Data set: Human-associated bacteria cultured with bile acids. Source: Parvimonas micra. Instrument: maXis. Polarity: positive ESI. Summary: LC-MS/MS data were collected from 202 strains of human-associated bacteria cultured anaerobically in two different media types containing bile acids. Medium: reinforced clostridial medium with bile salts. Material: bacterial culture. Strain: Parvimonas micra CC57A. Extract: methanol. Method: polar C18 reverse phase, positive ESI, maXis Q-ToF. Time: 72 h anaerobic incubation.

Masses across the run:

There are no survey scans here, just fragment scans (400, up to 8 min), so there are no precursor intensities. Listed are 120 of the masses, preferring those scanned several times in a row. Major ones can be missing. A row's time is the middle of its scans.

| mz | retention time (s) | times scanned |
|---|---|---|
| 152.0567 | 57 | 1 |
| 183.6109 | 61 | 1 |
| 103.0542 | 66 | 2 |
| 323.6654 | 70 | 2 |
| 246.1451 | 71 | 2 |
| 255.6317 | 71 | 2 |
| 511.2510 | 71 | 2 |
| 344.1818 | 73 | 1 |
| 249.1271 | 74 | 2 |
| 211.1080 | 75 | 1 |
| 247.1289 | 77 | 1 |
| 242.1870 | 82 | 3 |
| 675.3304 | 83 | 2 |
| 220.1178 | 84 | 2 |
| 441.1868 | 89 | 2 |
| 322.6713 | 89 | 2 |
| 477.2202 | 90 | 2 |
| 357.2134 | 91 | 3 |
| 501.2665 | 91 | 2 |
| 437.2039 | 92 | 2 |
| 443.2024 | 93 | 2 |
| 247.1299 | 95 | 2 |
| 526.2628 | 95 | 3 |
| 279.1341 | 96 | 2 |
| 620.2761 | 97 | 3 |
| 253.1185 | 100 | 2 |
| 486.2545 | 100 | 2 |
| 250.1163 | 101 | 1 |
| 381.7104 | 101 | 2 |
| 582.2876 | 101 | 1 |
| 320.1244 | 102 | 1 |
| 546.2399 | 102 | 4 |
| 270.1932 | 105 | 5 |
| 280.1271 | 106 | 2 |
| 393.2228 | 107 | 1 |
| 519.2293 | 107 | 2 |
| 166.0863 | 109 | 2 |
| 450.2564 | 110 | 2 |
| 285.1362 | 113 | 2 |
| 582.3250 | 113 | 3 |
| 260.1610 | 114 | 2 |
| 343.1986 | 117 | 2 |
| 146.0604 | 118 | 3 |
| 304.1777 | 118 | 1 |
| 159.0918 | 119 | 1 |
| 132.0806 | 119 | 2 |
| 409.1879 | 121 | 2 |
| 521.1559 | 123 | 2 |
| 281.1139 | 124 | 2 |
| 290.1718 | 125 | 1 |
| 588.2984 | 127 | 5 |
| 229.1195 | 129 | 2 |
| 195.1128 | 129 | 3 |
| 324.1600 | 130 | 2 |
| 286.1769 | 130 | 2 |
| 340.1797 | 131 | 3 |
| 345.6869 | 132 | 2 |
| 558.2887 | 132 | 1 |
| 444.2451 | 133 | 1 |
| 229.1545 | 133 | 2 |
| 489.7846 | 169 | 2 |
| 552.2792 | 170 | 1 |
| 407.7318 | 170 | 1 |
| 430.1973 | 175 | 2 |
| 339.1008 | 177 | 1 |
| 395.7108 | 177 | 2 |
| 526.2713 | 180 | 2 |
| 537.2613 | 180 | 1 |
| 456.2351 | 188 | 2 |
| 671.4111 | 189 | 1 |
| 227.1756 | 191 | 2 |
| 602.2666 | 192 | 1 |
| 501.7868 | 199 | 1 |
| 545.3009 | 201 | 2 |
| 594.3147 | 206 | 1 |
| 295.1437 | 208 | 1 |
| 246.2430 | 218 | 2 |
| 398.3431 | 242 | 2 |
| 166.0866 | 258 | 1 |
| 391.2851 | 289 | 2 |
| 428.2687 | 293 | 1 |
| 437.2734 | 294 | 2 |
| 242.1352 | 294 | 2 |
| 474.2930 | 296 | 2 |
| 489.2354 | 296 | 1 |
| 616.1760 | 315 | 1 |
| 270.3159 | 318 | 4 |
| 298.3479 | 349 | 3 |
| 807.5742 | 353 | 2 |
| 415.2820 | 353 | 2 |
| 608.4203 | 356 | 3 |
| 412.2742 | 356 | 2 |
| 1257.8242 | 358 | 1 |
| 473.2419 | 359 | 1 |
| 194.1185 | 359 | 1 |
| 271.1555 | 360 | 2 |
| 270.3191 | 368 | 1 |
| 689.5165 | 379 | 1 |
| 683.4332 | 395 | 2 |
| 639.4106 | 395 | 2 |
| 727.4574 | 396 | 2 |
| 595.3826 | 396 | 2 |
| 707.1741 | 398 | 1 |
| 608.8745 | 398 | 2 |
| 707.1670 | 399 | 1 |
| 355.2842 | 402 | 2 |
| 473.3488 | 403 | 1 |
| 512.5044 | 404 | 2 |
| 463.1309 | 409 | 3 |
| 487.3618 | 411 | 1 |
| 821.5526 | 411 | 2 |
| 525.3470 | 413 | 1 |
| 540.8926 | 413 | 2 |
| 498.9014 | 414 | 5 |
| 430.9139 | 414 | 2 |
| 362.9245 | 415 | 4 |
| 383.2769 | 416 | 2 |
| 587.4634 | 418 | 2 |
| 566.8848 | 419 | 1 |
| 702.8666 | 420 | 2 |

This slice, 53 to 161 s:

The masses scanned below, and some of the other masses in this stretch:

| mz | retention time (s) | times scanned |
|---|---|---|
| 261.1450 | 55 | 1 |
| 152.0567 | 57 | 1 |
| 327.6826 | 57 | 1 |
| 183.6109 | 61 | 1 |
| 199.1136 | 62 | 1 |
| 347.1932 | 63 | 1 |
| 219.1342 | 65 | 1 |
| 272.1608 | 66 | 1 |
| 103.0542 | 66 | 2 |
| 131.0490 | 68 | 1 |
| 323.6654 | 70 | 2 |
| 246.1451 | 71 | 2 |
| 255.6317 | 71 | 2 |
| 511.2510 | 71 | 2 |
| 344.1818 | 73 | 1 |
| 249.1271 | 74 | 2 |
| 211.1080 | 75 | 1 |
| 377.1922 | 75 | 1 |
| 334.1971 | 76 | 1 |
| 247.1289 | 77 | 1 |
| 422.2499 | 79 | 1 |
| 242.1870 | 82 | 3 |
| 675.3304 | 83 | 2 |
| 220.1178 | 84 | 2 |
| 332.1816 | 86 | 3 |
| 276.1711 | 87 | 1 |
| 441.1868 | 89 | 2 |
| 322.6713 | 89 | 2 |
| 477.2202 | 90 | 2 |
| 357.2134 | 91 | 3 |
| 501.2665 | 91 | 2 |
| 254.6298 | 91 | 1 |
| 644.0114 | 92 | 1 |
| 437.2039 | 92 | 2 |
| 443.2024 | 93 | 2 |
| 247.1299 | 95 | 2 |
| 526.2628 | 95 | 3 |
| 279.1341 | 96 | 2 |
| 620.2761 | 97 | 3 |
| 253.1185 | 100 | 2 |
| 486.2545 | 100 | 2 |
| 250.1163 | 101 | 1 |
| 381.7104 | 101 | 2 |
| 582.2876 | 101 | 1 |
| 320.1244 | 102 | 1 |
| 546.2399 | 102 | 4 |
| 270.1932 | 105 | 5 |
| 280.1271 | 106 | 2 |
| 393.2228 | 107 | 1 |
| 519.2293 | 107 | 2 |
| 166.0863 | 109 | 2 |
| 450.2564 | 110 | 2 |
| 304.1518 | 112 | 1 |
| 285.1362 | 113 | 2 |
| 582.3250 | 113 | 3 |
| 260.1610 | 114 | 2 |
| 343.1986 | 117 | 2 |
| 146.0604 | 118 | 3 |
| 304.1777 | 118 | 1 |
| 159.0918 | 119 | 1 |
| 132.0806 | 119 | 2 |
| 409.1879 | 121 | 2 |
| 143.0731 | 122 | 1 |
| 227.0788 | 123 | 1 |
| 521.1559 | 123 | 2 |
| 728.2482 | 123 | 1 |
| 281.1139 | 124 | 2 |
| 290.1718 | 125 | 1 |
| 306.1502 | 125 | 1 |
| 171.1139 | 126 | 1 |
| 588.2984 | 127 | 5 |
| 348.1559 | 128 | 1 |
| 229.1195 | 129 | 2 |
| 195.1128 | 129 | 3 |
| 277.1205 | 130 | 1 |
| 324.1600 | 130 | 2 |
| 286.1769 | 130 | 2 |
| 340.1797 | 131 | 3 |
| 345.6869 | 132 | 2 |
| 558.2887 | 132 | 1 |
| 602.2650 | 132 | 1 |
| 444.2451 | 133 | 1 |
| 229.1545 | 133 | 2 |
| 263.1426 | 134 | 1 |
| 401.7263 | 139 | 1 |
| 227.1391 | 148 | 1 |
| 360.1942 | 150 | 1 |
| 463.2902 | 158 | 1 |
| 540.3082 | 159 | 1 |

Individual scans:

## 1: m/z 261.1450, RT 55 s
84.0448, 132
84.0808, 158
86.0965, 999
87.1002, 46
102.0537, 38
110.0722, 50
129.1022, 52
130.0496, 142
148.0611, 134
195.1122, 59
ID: [M+H]+ of C11H20N2O5. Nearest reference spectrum Leu-Glu, CC(C)CC(N)C(=O)NC(CCC(=O)O)C(=O)O; the fit is partial, so an isomer is as likely.
Peak formulas, by exact mass:
84.0448 C4H6NO+
84.0808 C5H10N+
86.0965 C5H12N+
129.1022 C6H13N2O+
130.0496 C5H8NO3+
148.0611 C5H10NO4+

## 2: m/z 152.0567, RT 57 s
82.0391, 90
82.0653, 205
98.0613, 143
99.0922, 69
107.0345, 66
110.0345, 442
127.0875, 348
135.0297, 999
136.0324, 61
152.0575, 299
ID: Composition C5H6N5O+; not identified further. Estimated probability 1.00. Likely class: Imidazopyrimidines.
Peak formulas, by exact mass:
82.0391 C3H4N3+
107.0345 C4H3N4+
110.0345 C4H4N3O+
135.0297 C5H3N4O+
152.0575 precursor

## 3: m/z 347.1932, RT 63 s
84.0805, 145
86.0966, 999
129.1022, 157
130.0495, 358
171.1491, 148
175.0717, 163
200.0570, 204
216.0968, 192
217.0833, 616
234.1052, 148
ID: Likely formula C14H26N4O6 ([M+H]+, ion C14H27N4O6+). Estimated probability 0.98. Likely class: Polypeptides.
Possible structures for C14H26N4O6 [M+H]+ (probability):
Ile-Asn-Thr, CCC(C)C(N)C(=O)NC(CC(N)=O)C(=O)NC(C(=O)O)C(C)O 11%
Leu-Asn-Thr, CC(C)CC(N)C(=O)NC(CC(N)=O)C(=O)NC(C(=O)O)C(C)O 9%
not listed 80%
Peak formulas, by exact mass:
84.0805 C5H10N+
86.0966 C5H12N+
129.1022 C6H13N2O+
130.0495 C5H8NO3+
171.1491 C9H19N2O+
175.0717 C6H11N2O4+
200.0570 C11H8N2O2+•
216.0968 C8H14N3O4+
217.0833 C11H11N3O2+•

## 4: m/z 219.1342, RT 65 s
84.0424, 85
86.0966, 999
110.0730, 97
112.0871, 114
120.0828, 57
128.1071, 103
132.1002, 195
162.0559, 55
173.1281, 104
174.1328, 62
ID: Likely formula C9H18N2O4 ([M+H]+, ion C9H19N2O4+). Estimated probability 0.92. Likely class: Carboxylic acids and derivatives.
Peak formulas, by exact mass:
86.0966 C5H12N+
128.1071 C7H14NO+
173.1281 C8H17N2O2+

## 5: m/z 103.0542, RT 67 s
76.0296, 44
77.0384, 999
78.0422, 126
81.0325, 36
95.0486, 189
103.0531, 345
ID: Composition C8H7+; not identified further. Estimated probability 0.99.
Peak formulas, by exact mass:
77.0384 C6H5+
103.0531 precursor

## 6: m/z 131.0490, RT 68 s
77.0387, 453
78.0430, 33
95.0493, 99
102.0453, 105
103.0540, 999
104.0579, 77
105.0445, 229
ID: Composition C9H7O+; not identified further. Estimated probability 1.00.
Peak formulas, by exact mass:
77.0387 C6H5+
103.0540 C8H7+

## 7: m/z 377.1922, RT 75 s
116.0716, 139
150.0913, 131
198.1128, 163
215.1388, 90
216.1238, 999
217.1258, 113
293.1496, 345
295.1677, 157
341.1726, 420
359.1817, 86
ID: Likely formula C16H28N2O8 ([M+H]+, ion C16H29N2O8+). Estimated probability 0.96. Likely class: Carboxylic acids and derivatives.
Possible structures for C16H28N2O8 [M+H]+ (probability):
CC(C)C(NCC(=O)C(O)C(O)C(O)CO)C(=O)N1CCCC1C(=O)O (in silico) 14%
not listed 86%
Peak formulas, by exact mass:
150.0913 C9H12NO+
198.1128 C10H16NO3+
215.1388 C10H19N2O3+
216.1238 C10H18NO4+
293.1496 C15H21N2O4+
341.1726 C16H25N2O6+
359.1817 C16H27N2O7+

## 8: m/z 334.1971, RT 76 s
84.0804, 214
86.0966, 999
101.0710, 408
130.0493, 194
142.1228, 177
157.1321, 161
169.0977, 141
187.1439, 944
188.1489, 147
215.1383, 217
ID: Likely formula C14H27N3O6 ([M+H]+, ion C14H28N3O6+). Estimated probability 0.96.
Possible structures for C14H27N3O6 [M+H]+ (probability):
Leu-Thr-Thr, CC(C)CC(N)C(=O)NC(C(=O)NC(C(=O)O)C(C)O)C(C)O 15%
Ile-Thr-Thr, CCC(C)C(N)C(=O)NC(C(=O)NC(C(=O)O)C(C)O)C(C)O 9%
not listed 76%
Peak formulas, by exact mass:
84.0804 C5H10N+
86.0966 C5H12N+
101.0710 C4H9N2O+
130.0493 C5H8NO3+
142.1228 C8H16NO+
169.0977 C8H13N2O2+
187.1439 C9H19N2O2+
215.1383 C10H19N2O3+

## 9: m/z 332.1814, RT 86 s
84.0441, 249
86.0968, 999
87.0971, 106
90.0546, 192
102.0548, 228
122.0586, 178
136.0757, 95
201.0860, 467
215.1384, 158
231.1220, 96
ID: Likely formula C14H25N3O6 ([M+H]+, ion C14H26N3O6+). Estimated probability 0.99.
Peak formulas, by exact mass:
84.0441 C4H6NO+
86.0968 C5H12N+
90.0546 C3H8NO2+
102.0548 C4H8NO2+
136.0757 C8H10NO+
201.0860 C8H13N2O4+
215.1384 C10H19N2O3+
231.1220 C11H19O5+

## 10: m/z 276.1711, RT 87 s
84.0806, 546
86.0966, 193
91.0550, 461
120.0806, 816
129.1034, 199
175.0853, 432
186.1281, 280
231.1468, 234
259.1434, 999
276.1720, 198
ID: Composition C15H22N3O2+; not identified further. Estimated probability 1.00.
Possible structures for C15H21N3O2 [M+H]+ (probability):
3-(4-aminobutyl)-6-benzylpiperazine-2,5-dione, NCCCCC1NC(=O)C(Cc2ccccc2)NC1=O 41%
not listed 59%
Peak formulas, by exact mass:
84.0806 C5H10N+
86.0966 C5H12N+
91.0550 C7H7+
120.0806 C8H10N+
186.1281 C13H16N+
259.1434 C15H19N2O2+
276.1720 precursor

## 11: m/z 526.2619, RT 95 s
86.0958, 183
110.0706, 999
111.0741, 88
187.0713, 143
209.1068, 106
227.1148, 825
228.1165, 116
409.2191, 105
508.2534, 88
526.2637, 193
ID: Likely formula C22H35N7O8 ([M+H]+, ion C22H36N7O8+). Estimated probability 0.94. Likely class: Polypeptides.
Possible structures for C22H35N7O8 [M+H]+ (probability):
CCC(C)C(NC(=O)CNC(=O)C(N)CCC(=O)O)C(=O)NC(Cc1cnc[nH]1)C(=O)NC(C)C(=O)O (in silico) 14%
CC(C)CC(NC(=O)CNC(=O)C(N)CCC(=O)O)C(=O)NC(Cc1cnc[nH]1)C(=O)NC(C)C(=O)O 8%
not listed 78%
Peak formulas, by exact mass:
86.0958 C5H12N+
110.0706 C5H8N3+
187.0713 C7H11N2O4+
209.1068 C14H13N2+
227.1148 C9H15N4O3+
409.2191 C18H29N6O5+
508.2534 C22H34N7O7+
526.2637 precursor

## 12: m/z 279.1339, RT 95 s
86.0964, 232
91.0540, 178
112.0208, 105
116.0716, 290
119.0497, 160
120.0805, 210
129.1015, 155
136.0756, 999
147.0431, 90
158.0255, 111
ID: Likely formula C14H18N2O4 ([M+H]+, ion C14H19N2O4+). Estimated probability 0.91. Likely class: Carboxylic acids and derivatives.
Possible structures for C14H18N2O4 [M+H]+ (probability):
tyrosyl-proline, NC(Cc1ccc(O)cc1)C(=O)N1CCCC1C(=O)O 10%
C=CCC(NC(=O)C(N)Cc1ccc(O)cc1)C(=O)O 3%
not listed 87%
Peak formulas, by exact mass:
86.0964 C5H12N+
91.0540 C7H7+
116.0716 C5H10NO2+
119.0497 C8H7O+
120.0805 C8H10N+
129.1015 C6H13N2O+
136.0756 C8H10NO+
147.0431 C9H7O2+

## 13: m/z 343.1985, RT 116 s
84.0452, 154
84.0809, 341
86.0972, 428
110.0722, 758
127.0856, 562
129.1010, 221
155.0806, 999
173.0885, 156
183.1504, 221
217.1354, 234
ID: Tentative composition C15H27N4O5+. A better scan would help confirm this. Estimated probability 0.75.
Peak formulas, by exact mass:
84.0452 C4H6NO+
84.0809 C5H10N+
86.0972 C5H12N+
110.0722 C5H8N3+
155.0806 C7H11N2O2+

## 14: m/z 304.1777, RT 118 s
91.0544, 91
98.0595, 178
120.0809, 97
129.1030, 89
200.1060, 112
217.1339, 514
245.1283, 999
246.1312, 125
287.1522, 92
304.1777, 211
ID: Likely N=C(N)NCCCC1NC(=O)C(Cc2ccccc2)NC1=O or a close isomer (C15H21N5O2, [M+H]+). Estimated probability 0.73. Likely class: Carboxylic acids and derivatives.
Peak formulas, by exact mass:
91.0544 C7H7+
98.0595 C5H8NO+
120.0809 C8H10N+
129.1030 C6H13N2O+
200.1060 C13H14NO+
217.1339 C13H17N2O+
245.1283 C14H17N2O2+
304.1777 precursor

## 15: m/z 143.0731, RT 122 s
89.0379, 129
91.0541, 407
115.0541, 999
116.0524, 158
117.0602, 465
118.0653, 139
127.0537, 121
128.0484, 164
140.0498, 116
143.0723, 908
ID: Low-mass fragments fit 127.0537 C10H7+, 115.0541 C9H7+, 89.0379 C7H5+. No confident formula. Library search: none.

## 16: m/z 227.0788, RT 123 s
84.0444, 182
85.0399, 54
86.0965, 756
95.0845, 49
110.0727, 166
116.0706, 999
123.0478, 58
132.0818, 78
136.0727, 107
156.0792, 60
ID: Low-mass fragments fit 116.0706 C5H10NO2+, 86.0965 C5H12N+, 85.0399 C3H5N2O+, 84.0444 C4H6NO+. Commonly read as 86.0965 (leucine or isoleucine immonium), 84.0444 (glutamate or glutamine fragment), though other structures fit. No confident formula. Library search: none.

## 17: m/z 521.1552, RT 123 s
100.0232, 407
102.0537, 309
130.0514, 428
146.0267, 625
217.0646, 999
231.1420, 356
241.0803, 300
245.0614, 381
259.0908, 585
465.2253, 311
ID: No confident formula. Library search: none.

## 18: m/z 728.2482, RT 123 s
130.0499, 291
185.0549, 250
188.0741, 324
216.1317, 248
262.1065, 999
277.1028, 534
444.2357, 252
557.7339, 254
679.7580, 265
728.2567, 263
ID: Low-mass fragments fit 130.0499 C5H8NO3+. No confident formula. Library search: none.

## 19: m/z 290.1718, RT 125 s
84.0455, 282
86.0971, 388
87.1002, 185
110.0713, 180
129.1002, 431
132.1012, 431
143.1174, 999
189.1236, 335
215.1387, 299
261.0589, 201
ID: Composition C12H24N3O5+; not identified further. A better scan would help confirm this. Estimated probability 0.93.
Possible structures for C12H23N3O5 [M+H]+ (probability):
Thr-Gly-Ile, CCC(C)C(NC(=O)CNC(=O)C(N)C(C)O)C(=O)O 6%
Thr-Gly-Leu, CC(C)CC(NC(=O)CNC(=O)C(N)C(C)O)C(=O)O 6%
Ser-Ala-Ile, CCC(C)C(NC(=O)C(C)NC(=O)C(N)CO)C(=O)O 5%
Ala-Ser-Ile, CCC(C)C(NC(=O)C(CO)NC(=O)C(C)N)C(=O)O 4%
not listed 79%
Peak formulas, by exact mass:
86.0971 C5H12N+
110.0713 C5H8N3+
132.1012 C6H14NO2+
143.1174 C7H15N2O+
189.1236 C8H17N2O3+
215.1387 C10H19N2O3+

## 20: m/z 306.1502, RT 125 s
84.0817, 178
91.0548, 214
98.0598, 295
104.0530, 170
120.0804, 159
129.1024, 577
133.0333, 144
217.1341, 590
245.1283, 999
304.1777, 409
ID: Tentative composition C12H24N3O4S+. A better scan would help confirm this.

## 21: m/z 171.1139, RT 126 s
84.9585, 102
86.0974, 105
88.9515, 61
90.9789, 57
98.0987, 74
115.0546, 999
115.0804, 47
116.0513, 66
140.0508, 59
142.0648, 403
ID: Tentative composition C8H15N2O2+. Much of the strong signal is not assigned to this ion.

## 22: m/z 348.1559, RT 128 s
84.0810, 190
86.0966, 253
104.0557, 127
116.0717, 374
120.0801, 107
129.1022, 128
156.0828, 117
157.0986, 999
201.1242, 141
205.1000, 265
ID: Tentative composition C17H22N3O5+. A better scan would help confirm this.

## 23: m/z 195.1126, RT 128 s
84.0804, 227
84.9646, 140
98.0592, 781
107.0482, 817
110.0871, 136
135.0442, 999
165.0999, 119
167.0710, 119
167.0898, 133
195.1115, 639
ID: Tentative composition C10H15N2O2+. Estimated probability 0.84.
Peak formulas, by exact mass:
84.0804 C5H10N+
98.0592 C5H8NO+
107.0482 C7H7O+
135.0442 C8H7O2+
195.1115 precursor

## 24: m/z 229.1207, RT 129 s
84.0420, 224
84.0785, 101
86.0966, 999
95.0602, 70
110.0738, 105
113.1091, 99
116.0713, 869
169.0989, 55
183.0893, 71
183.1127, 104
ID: Low-mass fragments fit 116.0713 C5H10NO2+, 95.0602 C5H7N2+, 86.0966 C5H12N+. Commonly read as 86.0966 (leucine or isoleucine immonium), though other structures fit. No confident formula. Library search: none.

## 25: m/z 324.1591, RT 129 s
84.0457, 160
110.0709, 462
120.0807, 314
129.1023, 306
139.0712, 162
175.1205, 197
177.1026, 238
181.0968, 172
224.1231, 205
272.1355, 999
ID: Tentative composition C20H22NO3+. A better scan would help confirm this. Much of the strong signal is not assigned to this ion.

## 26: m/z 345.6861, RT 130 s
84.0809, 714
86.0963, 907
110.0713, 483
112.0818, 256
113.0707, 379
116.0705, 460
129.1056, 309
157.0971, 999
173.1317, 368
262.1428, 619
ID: Low-mass fragments fit 116.0705 C5H10NO2+, 113.0707 C5H9N2O+, 86.0963 C5H12N+, 84.0809 C5H10N+. Commonly read as 86.0963 (leucine or isoleucine immonium), 84.0809 (lysine or pipecolate immonium), though other structures fit. No confident formula. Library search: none.

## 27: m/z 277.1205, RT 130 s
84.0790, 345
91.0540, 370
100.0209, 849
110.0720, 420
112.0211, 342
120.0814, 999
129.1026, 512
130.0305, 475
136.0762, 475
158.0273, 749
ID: Low-mass fragments fit 136.0762 C8H10NO+, 129.1026 C6H13N2O+, 120.0814 C8H10N+, 91.0540 C7H7+. Commonly read as 136.0762 (tyrosine immonium), 120.0814 (phenylalanine immonium), 91.0540 (benzyl or tropylium), though other structures fit. No confident formula. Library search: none.

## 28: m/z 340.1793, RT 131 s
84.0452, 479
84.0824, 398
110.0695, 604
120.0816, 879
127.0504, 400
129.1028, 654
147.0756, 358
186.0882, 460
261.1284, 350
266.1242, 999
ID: Low-mass fragments fit 129.1028 C6H13N2O+, 120.0816 C8H10N+, 84.0452 C4H6NO+. Commonly read as 120.0816 (phenylalanine immonium), 84.0452 (glutamate or glutamine fragment), though other structures fit. No confident formula. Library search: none.

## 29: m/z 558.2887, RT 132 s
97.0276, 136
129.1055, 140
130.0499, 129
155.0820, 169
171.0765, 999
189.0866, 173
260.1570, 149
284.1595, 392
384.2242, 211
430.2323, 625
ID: Likely formula C23H39N7O9 ([M+H]+, ion C23H40N7O9+). Estimated probability 0.90. Likely class: Carboxylic acids and derivatives. A better scan would help confirm this.
Peak formulas, by exact mass:
97.0276 C5H5O2+
130.0499 C5H8NO3+
155.0820 C7H11N2O2+
171.0765 C7H11N2O3+
189.0866 C7H13N2O4+
284.1595 C13H22N3O4+

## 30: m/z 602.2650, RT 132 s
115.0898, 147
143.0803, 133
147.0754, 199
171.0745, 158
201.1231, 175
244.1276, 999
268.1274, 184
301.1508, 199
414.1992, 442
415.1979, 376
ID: Tentative composition C29H40N5O7S+. Another ion of the same compound would help confirm this. Estimated probability 0.56.
Peak formulas, by exact mass:
171.0745 C5H9N5O2+•
201.1231 C9H17N2O3+
244.1276 C16H20S+•
301.1508 C12H21N4O5+
415.1979 C21H27N4O5+

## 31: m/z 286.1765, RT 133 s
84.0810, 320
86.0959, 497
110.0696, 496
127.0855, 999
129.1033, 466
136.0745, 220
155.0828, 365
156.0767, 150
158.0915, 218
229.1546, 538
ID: Likely formula C13H23N3O4 ([M+H]+, ion C13H24N3O4+).

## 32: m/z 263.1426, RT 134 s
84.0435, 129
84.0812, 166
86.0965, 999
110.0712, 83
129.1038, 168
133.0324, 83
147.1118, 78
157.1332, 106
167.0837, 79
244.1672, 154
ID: Likely formula C11H22N2O3S ([M+H]+, ion C11H23N2O3S+). Estimated probability 0.97. Likely class: Carboxylic acids and derivatives.
Possible structures for C11H22N2O3S [M+H]+ (probability):
Leu-met, CSCCC(NC(=O)C(N)CC(C)C)C(=O)O 17%
H-Ile-Met-OH, CCC(C)C(N)C(=O)NC(CCSC)C(=O)O 6%
not listed 77%
Peak formulas, by exact mass:
84.0435 C4H6NO+
84.0812 C5H10N+
86.0965 C5H12N+
133.0324 C5H9O2S+
147.1118 C6H15N2O2+
157.1332 C8H17N2O+

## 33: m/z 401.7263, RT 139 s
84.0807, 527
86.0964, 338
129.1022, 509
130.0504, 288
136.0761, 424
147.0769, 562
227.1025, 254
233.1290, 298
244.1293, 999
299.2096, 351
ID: Low-mass fragments fit 136.0761 C8H10NO+, 130.0504 C5H8NO3+, 86.0964 C5H12N+, 84.0807 C5H10N+. Commonly read as 136.0761 (tyrosine immonium), 86.0964 (leucine or isoleucine immonium), 84.0807 (lysine or pipecolate immonium), though other structures fit. No confident formula. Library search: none.

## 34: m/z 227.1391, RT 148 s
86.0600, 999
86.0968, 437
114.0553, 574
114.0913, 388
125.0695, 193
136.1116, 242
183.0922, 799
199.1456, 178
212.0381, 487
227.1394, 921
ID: Likely cyclo(L-Leu-L-4-Hyp), CC(C)CC1NC(=O)C2CC(O)CN2C1=O or a close isomer (C11H18N2O3, [M+H]+). Estimated probability 0.82. Likely class: Carboxylic acids and derivatives.
Possible structures for C11H18N2O3 [M+H]+ (probability):
cyclo(L-Leu-L-4-Hyp), CC(C)CC1NC(=O)C2CC(O)CN2C1=O 25%
CC(C)CC1NC(=O)C2C(O)CCN2C1=O 13%
CCC(C)C1NC(=O)C2CC(O)CN2C1=O 5%
not listed 57%
Peak formulas, by exact mass:
86.0600 C4H8NO+
86.0968 C5H12N+
114.0553 C5H8NO2+
114.0913 C6H12NO+
136.1116 C9H14N+
227.1394 precursor

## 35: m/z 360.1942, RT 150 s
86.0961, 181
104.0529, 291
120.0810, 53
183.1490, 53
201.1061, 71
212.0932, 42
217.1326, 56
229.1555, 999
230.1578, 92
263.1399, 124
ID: Tentatively Met-Pro-Ile, CCC(C)C(NC(=O)C1CCCN1C(=O)C(N)CCSC)C(=O)O or a related isomer (C16H29N3O4S, [M+H]+). Estimated probability 0.50.
Possible structures for C16H29N3O4S [M+H]+ (probability):
Met-Pro-Ile, CCC(C)C(NC(=O)C1CCCN1C(=O)C(N)CCSC)C(=O)O 11%
Met-Pro-Leu, CSCCC(N)C(=O)N1CCCC1C(=O)NC(CC(C)C)C(=O)O 5%
not listed 84%
Peak formulas, by exact mass:
86.0961 C5H12N+
104.0529 C4H10NS+
120.0810 C8H10N+
183.1490 C10H19N2O+
201.1061 C9H17N2OS+
217.1326 C13H17N2O+
229.1555 C11H21N2O3+
263.1399 C14H19N2O3+

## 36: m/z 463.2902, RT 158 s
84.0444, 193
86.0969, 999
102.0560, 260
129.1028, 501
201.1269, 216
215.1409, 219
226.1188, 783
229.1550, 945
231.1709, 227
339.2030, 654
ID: Low-mass fragments fit 129.1028 C6H13N2O+, 86.0969 C5H12N+, 84.0444 C4H6NO+. Commonly read as 86.0969 (leucine or isoleucine immonium), 84.0444 (glutamate or glutamine fragment), though other structures fit. No confident formula. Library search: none.

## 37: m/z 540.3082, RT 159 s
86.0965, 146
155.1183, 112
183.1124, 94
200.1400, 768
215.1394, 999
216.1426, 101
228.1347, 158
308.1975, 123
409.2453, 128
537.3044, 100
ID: Low-mass fragments fit 155.1183 C8H15N2O+, 86.0965 C5H12N+. No confident formula. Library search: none.

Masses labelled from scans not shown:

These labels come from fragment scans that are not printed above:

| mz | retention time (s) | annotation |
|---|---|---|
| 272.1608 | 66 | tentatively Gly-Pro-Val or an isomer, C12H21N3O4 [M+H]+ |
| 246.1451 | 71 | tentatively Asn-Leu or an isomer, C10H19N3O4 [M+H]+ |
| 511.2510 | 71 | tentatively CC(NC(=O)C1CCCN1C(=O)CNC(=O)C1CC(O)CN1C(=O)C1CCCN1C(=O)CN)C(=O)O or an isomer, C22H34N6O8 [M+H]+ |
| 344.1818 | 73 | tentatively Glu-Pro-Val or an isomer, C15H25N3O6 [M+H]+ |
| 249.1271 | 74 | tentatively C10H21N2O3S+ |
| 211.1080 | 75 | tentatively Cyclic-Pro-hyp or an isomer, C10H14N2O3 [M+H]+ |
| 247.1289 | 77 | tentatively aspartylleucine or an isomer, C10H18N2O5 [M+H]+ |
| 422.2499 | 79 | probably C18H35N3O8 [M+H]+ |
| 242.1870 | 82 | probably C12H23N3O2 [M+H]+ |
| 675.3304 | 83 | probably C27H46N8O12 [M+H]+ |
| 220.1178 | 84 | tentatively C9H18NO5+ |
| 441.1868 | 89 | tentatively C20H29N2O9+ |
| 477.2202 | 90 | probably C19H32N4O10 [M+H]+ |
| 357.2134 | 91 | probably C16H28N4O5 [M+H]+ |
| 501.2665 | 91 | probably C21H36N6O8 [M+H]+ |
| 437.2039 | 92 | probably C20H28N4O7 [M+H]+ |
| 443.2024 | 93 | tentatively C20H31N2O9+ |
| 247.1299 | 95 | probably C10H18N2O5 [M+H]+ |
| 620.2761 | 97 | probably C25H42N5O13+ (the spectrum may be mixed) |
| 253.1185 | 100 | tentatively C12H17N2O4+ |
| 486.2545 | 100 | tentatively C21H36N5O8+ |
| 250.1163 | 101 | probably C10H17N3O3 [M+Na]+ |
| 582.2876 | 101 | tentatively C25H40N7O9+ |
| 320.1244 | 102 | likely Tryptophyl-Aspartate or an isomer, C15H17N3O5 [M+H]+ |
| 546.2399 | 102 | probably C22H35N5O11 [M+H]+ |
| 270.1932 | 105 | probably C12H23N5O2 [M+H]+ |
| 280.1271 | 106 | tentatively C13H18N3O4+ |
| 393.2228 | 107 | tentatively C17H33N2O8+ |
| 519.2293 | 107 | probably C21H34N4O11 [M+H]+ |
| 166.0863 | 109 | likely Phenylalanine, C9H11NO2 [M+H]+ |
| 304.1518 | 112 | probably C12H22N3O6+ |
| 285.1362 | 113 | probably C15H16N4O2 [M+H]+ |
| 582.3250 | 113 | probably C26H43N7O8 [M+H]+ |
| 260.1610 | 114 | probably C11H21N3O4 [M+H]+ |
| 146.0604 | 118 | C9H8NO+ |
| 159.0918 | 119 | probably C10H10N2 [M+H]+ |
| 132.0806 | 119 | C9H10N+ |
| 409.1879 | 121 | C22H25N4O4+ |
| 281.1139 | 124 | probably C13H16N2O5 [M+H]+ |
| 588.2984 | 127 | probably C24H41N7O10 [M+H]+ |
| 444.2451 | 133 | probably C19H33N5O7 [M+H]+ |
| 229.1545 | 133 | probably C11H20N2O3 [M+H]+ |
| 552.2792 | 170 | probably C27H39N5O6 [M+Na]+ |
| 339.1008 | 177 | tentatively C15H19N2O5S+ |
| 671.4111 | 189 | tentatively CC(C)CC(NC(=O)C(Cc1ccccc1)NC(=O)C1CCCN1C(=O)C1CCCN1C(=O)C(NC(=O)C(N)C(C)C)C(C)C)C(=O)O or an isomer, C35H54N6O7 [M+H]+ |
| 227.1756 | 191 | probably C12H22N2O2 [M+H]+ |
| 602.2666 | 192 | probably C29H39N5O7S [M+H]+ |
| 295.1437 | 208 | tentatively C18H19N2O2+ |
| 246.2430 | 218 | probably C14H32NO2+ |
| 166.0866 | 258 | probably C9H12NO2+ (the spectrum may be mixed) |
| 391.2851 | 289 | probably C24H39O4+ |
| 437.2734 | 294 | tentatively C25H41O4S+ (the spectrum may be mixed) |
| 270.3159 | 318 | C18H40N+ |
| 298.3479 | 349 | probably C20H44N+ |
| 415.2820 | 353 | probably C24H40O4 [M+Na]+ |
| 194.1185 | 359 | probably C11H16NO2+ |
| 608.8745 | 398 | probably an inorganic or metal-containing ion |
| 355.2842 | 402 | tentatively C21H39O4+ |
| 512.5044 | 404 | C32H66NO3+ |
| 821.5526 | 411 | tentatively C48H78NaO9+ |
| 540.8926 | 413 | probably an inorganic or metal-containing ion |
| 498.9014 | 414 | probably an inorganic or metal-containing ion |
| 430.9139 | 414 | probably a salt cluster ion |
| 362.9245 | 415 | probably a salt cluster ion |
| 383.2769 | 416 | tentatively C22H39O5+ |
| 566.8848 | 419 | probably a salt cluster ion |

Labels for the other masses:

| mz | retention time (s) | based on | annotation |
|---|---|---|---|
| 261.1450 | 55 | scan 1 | tentatively Leu-Glu or an isomer, C11H20N2O5 [M+H]+ |
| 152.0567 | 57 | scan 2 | C5H6N5O+ |
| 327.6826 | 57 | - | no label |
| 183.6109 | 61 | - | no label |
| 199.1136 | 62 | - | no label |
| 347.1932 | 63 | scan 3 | probably C14H26N4O6 [M+H]+ |
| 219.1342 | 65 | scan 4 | probably C9H18N2O4 [M+H]+ |
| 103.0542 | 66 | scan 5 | C8H7+ |
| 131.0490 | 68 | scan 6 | C9H7O+ |
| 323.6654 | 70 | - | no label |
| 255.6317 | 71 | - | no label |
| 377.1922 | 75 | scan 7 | probably C16H28N2O8 [M+H]+ |
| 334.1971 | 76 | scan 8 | probably C14H27N3O6 [M+H]+ |
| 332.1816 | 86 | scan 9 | probably C14H25N3O6 [M+H]+ |
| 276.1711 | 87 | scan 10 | C15H22N3O2+ |
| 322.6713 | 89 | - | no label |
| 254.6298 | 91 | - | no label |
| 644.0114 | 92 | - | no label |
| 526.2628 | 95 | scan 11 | probably C22H35N7O8 [M+H]+ |
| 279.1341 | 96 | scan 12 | probably C14H18N2O4 [M+H]+ |
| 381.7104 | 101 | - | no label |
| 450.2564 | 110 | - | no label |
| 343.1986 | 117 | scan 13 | tentatively C15H27N4O5+ |
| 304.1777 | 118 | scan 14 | likely N=C(N)NCCCC1NC(=O)C(Cc2ccccc2)NC1=O or an isomer, C15H21N5O2 [M+H]+ |
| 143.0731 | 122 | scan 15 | no label |
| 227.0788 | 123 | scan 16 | no label |
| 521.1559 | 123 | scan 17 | no label |
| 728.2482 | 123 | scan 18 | no label |
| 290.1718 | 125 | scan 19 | probably C12H24N3O5+ |
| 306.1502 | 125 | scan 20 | tentatively C12H24N3O4S+ |
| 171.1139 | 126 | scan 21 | tentatively C8H15N2O2+ (the spectrum may be mixed) |
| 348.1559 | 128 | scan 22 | tentatively C17H22N3O5+ |
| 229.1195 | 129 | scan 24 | no label |
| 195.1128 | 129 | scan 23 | tentatively C10H15N2O2+ |
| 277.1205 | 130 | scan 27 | no label |
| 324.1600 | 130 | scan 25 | tentatively C20H22NO3+ (the spectrum may be mixed) |
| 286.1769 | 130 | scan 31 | probably C13H23N3O4 [M+H]+ |
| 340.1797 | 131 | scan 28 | no label |
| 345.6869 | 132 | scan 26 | no label |
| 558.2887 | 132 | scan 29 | probably C23H39N7O9 [M+H]+ |
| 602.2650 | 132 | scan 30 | tentatively C29H40N5O7S+ |
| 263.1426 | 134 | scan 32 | probably C11H22N2O3S [M+H]+ |
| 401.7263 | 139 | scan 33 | no label |
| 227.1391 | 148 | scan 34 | likely cyclo(L-Leu-L-4-Hyp) or an isomer, C11H18N2O3 [M+H]+ |
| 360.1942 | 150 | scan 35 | tentatively Met-Pro-Ile or an isomer, C16H29N3O4S [M+H]+ |
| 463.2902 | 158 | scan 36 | no label |
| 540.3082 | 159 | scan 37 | no label |
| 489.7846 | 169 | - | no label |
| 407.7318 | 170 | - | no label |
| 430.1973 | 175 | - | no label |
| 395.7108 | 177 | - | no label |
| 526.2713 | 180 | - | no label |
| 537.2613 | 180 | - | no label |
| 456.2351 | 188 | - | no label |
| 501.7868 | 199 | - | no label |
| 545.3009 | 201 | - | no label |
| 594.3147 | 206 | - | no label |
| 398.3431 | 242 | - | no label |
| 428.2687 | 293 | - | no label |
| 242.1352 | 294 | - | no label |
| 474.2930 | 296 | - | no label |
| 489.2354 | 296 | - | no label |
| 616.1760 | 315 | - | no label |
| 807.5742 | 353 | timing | probably [2M+Na]+ of the molecule that gives 415.2820 (C24H40O4) |
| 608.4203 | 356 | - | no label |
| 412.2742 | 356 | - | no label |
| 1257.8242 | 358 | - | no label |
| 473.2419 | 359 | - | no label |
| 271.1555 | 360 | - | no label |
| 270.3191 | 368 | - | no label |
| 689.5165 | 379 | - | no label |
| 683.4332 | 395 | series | likely an ethoxylated polymer, in a series with steps of C2H4O |
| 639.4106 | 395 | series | likely an ethoxylated polymer, in a series with steps of C2H4O |
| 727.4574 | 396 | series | likely an ethoxylated polymer, in a series with steps of C2H4O |
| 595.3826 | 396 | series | likely an ethoxylated polymer, in a series with steps of C2H4O |
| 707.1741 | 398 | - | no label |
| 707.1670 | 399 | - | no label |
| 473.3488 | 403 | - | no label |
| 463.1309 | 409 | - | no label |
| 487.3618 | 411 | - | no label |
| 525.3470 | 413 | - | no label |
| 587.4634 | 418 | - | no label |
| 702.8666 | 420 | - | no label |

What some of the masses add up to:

- At 353 s, 2 masses probably come from one molecule, C24H40O4: 415.2820 [M+Na]+ and 807.5742 [2M+Na]+.